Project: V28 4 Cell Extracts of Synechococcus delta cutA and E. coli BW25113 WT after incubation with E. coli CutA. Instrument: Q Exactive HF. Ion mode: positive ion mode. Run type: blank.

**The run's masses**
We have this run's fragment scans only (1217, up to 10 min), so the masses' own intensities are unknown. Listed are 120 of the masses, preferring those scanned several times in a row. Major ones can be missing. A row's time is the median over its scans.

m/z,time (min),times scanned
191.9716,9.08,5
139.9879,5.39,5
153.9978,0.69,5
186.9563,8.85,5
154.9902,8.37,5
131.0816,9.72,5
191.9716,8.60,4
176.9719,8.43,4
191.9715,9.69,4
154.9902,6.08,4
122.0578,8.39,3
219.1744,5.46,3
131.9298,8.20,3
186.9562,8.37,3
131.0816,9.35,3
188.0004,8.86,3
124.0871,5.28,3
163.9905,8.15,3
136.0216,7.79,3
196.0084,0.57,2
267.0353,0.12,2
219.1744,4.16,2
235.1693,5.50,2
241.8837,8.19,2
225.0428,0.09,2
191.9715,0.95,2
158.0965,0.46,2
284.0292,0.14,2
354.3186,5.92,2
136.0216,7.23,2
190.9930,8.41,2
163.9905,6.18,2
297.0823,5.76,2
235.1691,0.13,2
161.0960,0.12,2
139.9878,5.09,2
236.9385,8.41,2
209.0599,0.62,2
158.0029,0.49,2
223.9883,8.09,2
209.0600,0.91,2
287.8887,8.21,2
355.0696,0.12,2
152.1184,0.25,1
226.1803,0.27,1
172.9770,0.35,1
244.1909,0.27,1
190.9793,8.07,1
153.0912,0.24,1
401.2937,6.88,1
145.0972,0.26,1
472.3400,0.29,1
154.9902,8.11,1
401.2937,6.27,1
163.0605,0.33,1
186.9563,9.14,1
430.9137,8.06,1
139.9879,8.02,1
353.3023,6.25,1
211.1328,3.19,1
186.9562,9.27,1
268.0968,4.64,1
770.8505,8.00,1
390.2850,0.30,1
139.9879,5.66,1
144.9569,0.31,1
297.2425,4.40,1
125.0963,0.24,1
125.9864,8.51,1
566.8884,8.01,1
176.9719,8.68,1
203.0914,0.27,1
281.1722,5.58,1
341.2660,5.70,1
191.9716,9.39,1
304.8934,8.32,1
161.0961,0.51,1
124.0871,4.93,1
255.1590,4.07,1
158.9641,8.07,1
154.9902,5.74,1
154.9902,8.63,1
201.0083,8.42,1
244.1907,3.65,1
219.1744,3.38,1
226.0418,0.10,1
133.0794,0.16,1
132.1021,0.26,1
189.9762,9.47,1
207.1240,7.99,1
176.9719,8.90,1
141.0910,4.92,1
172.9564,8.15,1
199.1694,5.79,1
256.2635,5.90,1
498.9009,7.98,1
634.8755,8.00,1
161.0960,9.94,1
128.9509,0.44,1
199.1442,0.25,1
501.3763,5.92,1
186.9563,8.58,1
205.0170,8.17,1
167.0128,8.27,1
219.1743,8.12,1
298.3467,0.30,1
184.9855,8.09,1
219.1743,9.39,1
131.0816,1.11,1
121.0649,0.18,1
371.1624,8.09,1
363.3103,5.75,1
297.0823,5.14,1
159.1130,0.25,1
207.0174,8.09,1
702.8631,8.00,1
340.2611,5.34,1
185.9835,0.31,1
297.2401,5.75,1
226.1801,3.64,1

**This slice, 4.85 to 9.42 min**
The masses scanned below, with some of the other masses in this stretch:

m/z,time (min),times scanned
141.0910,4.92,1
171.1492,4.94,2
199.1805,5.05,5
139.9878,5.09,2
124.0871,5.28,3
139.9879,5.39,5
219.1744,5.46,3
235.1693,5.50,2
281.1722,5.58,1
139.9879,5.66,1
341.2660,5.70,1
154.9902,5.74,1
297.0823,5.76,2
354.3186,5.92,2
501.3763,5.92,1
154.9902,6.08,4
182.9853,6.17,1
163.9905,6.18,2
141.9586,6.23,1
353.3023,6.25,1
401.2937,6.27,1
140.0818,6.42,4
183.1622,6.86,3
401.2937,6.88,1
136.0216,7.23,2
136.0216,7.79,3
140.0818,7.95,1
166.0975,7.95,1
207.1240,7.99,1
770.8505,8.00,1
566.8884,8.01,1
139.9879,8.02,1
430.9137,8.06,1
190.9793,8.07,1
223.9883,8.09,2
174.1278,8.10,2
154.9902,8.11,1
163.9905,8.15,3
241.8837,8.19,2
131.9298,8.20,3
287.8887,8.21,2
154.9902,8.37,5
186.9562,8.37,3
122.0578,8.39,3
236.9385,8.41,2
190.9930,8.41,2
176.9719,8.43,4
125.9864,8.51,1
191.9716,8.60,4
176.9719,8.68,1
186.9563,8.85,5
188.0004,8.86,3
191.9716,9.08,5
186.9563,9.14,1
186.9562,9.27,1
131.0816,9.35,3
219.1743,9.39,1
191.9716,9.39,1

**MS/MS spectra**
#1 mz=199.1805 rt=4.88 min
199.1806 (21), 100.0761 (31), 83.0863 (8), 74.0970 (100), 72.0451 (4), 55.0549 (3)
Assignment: Likely formula C11H22N2O ([M+H]+, ion C11H23N2O+). (p = 0.96).
Peaks:
  72.0451 C3H6NO+
  74.0970 C4H12N+
  83.0863 C6H11+
  100.0761 C5H10NO+ (C6H13N lost)
  199.1806 C11H23N2O+ precursor
Ranked candidates for C11H22N2O [M+H]+:
  3-cyclohexyl-1,1-diethylurea, CCN(CC)C(=O)NC1CCCCC1: 0.20
  something else: 0.80

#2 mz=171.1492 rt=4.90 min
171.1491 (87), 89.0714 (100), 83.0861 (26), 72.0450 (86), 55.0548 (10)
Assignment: Likely formula C9H18N2O ([M+H]+, ion C9H19N2O+). (p = 0.91).
Peaks:
  55.0548 C4H7+
  72.0450 C3H6NO+ (C6H13N lost)
  83.0861 C6H11+ (C3H8N2O lost)
  89.0714 C3H9N2O+ (C6H10 lost)
  171.1491 C9H19N2O+ precursor
Ranked candidates for C9H18N2O [M+H]+:
  3-Cyclohexyl-1,1-dimethylurea, CN(C)C(=O)NC1CCCCC1: 0.28
  something else: 0.72

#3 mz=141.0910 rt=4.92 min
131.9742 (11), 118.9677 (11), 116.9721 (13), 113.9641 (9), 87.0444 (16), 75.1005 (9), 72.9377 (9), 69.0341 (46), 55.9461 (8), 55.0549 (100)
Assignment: Ion formula probably C8H13O2+. This ion alone may not settle the call. (p = 0.90).
Peaks:
  55.0549 C4H7+ (C4H6O2 lost)
  69.0341 C4H5O+ (C4H8O lost)
  87.0444 C4H7O2+ (C4H6 lost)

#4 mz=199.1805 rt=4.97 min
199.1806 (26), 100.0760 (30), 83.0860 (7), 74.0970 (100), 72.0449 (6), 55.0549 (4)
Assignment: Likely formula C11H22N2O ([M+H]+, ion C11H23N2O+). (p = 0.96).
Peaks:
  55.0549 C4H7+
  72.0449 C3H6NO+
  74.0970 C4H12N+
  83.0860 C6H11+
  100.0760 C5H10NO+ (C6H13N lost)
  199.1806 C11H23N2O+ precursor
Ranked candidates for C11H22N2O [M+H]+:
  3-cyclohexyl-1,1-diethylurea, CCN(CC)C(=O)NC1CCCCC1: 0.20
  something else: 0.80

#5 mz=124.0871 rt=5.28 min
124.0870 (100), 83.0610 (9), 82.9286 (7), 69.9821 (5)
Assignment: Ion formula probably C6H10N3+. This scan alone may not settle the call.

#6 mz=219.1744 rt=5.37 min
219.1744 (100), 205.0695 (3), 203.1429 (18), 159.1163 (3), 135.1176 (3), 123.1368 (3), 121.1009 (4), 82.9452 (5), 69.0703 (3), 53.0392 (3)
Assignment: Likely formula C15H22O ([M+H]+, ion C15H23O+). (p = 0.80).
Peaks:
  53.0392 C4H5+
  69.0703 C5H9+
  121.1009 C9H13+ (C6H10O lost)
  135.1176 C10H15+ (C5H8O lost)
  159.1163 C12H15+ (C3H8O lost)
  203.1429 C14H19O+ (CH4 lost)
  219.1744 C15H23O+ precursor

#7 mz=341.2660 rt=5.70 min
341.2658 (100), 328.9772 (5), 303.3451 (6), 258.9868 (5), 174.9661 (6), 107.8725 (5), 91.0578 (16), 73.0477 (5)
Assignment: Ion formula C18H38NaO4+; adduct and structure open. This ion alone may not settle the call.

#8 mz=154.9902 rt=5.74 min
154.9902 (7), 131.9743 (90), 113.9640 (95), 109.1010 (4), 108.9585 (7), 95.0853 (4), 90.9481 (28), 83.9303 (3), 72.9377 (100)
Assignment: Reads as inorganic or metal-containing ion. (p = 0.80)

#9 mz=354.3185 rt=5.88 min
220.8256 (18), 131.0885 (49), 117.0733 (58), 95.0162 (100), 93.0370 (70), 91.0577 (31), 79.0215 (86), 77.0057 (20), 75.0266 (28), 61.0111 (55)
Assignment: No formula scored well. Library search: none.

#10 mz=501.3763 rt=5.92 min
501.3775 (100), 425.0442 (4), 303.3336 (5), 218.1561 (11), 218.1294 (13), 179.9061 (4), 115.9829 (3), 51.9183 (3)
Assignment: Ion formula probably C26H54NaO7+. This ion alone may not settle the call.

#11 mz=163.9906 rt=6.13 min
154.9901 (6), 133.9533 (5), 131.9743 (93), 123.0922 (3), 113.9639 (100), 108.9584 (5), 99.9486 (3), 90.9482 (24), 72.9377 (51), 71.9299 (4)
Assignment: Reads as inorganic or metal-containing ion. (p = 0.80)

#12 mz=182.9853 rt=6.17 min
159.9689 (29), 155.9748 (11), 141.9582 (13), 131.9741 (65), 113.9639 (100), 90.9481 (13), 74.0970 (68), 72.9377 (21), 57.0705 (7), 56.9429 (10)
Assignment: Reads as inorganic or metal-containing ion. (p = 0.80)

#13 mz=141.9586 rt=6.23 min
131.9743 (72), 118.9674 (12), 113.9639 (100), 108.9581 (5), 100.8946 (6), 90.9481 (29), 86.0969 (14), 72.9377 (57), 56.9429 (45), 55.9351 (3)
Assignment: Reads as inorganic or metal-containing ion. (p = 0.80)

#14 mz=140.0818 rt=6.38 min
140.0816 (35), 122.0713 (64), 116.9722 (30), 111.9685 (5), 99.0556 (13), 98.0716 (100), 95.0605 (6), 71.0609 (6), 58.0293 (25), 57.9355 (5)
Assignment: Likely formula C6H9N3O ([M+H]+, ion C6H10N3O+). (p = 0.83).
Peaks:
  58.0293 C2H4NO+ (C4H6N2 lost)
  71.0609 C3H7N2+ (C3H3NO lost)
  95.0605 C5H7N2+ (CH3NO lost)
  98.0716 C4H8N3+ (C2H2O lost)
  99.0556 C4H7N2O+ (C2H3N lost)
  122.0713 C6H8N3+ (H2O lost)
  140.0816 C6H10N3O+ precursor

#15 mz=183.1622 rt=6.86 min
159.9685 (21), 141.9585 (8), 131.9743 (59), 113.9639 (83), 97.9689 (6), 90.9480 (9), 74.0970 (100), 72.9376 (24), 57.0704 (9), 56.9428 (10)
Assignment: No formula scored well. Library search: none.

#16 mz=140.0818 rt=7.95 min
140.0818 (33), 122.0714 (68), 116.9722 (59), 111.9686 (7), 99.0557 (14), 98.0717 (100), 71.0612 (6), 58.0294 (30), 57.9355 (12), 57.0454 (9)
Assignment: Likely formula C6H9N3O ([M+H]+, ion C6H10N3O+). (p = 0.98).
Peaks:
  57.0454 C2H5N2+ (C4H5NO lost)
  58.0294 C2H4NO+ (C4H6N2 lost)
  71.0612 C3H7N2+ (C3H3NO lost)
  98.0717 C4H8N3+ (C2H2O lost)
  99.0557 C4H7N2O+ (C2H3N lost)
  122.0714 C6H8N3+ (H2O lost)
  140.0818 C6H10N3O+ precursor

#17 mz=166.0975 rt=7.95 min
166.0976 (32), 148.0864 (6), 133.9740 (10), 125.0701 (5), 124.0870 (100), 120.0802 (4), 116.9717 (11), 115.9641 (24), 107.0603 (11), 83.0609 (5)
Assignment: Likely formula C8H11N3O ([M+H]+, ion C8H12N3O+). (p = 0.94).
Peaks:
  83.0609 C4H7N2+ (C4H5NO lost)
  107.0603 C6H7N2+ (C2H5NO lost)
  124.0870 C6H10N3+ (C2H2O lost)
  125.0701 C6H9N2O+ (C2H3N lost)
  148.0864 C8H10N3+ (H2O lost)
  166.0976 C8H12N3O+ precursor

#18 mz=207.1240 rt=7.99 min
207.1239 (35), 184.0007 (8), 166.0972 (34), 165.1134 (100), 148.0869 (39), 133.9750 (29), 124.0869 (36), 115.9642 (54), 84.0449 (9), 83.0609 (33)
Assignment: Ion formula C10H15N4O+; adduct and structure open. (p = 0.95).
Peaks:
  83.0609 C4H7N2+
  84.0449 C4H6NO+
  124.0869 C6H10N3+ (C4H5NO lost)
  148.0869 C8H10N3+ (C2H5NO lost)
  165.1134 C8H13N4+ (C2H2O lost)
  166.0972 C8H12N3O+ (C2H3N lost)
  207.1239 C10H15N4O+ precursor

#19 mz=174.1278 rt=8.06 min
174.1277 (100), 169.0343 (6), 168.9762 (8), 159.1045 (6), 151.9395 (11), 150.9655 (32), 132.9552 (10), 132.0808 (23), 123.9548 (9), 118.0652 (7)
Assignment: Ion formula C12H16N+; adduct and structure open.

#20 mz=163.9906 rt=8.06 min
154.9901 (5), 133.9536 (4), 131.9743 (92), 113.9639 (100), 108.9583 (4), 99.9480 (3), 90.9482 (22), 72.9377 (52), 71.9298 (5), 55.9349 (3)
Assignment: Reads as inorganic or metal-containing ion. (p = 0.80)

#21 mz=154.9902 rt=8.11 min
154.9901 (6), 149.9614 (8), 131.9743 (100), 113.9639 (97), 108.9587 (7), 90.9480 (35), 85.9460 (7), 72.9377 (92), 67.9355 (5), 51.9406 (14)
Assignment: Reads as inorganic or metal-containing ion. (p = 0.80)

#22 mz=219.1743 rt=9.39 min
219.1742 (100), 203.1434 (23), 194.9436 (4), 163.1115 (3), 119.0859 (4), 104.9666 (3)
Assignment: Ion formula C15H23O+; adduct and structure open. (p = 0.99).
Peaks:
  119.0859 C9H11+
  163.1115 C11H15O+ (C4H8 lost)
  203.1434 C14H19O+ (CH4 lost)
  219.1742 C15H23O+ precursor

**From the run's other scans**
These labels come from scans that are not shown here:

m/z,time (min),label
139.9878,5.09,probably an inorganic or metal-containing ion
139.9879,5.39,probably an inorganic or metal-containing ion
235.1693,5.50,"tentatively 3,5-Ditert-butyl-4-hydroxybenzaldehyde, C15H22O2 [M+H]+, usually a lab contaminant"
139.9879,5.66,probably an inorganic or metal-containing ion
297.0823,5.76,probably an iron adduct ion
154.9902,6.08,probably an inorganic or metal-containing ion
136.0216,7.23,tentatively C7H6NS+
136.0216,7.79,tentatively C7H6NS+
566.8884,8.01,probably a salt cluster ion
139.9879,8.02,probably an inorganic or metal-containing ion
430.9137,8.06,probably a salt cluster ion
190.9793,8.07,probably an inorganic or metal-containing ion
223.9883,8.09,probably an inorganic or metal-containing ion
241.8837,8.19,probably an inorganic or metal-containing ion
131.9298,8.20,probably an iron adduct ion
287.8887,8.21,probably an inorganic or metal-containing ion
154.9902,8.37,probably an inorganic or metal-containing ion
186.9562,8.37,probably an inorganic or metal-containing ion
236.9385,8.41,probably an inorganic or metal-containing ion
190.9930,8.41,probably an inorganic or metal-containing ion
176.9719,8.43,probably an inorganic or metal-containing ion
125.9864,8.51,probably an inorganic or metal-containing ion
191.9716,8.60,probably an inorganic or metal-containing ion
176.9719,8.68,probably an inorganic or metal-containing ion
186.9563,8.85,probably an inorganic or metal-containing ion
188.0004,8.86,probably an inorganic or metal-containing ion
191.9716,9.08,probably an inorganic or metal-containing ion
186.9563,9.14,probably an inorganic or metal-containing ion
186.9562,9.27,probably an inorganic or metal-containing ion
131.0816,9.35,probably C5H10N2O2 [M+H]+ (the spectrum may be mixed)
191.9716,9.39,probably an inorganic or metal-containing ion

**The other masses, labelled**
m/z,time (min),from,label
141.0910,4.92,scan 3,tentatively C8H13O2+
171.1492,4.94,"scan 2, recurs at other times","probably C9H18N2O [M+H]+ (perhaps background, or a peak's tail)"
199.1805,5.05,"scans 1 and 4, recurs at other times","probably C11H22N2O [M+H]+ (perhaps background, or a peak's tail)"
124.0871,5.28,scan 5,tentatively C6H10N3+
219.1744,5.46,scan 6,probably C15H22O [M+H]+
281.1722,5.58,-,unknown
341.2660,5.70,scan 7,probably C18H38NaO4+
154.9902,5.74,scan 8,probably an inorganic or metal-containing ion
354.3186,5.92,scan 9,unknown
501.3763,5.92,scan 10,tentatively C26H54NaO7+
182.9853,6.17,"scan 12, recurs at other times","probably an inorganic or metal-containing ion (perhaps background, or a peak's tail)"
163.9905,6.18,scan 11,probably an inorganic or metal-containing ion
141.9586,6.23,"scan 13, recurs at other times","probably an inorganic or metal-containing ion (perhaps background, or a peak's tail)"
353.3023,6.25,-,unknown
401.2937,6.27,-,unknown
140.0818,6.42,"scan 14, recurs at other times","probably C6H9N3O [M+H]+ (perhaps background, or a peak's tail)"
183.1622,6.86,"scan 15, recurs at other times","unknown (perhaps background, or a peak's tail)"
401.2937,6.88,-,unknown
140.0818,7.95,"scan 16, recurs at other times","probably C6H9N3O [M+H]+ (perhaps background, or a peak's tail)"
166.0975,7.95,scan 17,probably C8H11N3O [M+H]+
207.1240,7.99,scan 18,C10H15N4O+
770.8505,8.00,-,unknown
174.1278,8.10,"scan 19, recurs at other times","probably C12H16N+ (perhaps background, or a peak's tail)"
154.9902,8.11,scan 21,probably an inorganic or metal-containing ion
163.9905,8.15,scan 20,probably an inorganic or metal-containing ion
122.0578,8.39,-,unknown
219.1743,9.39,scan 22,C15H23O+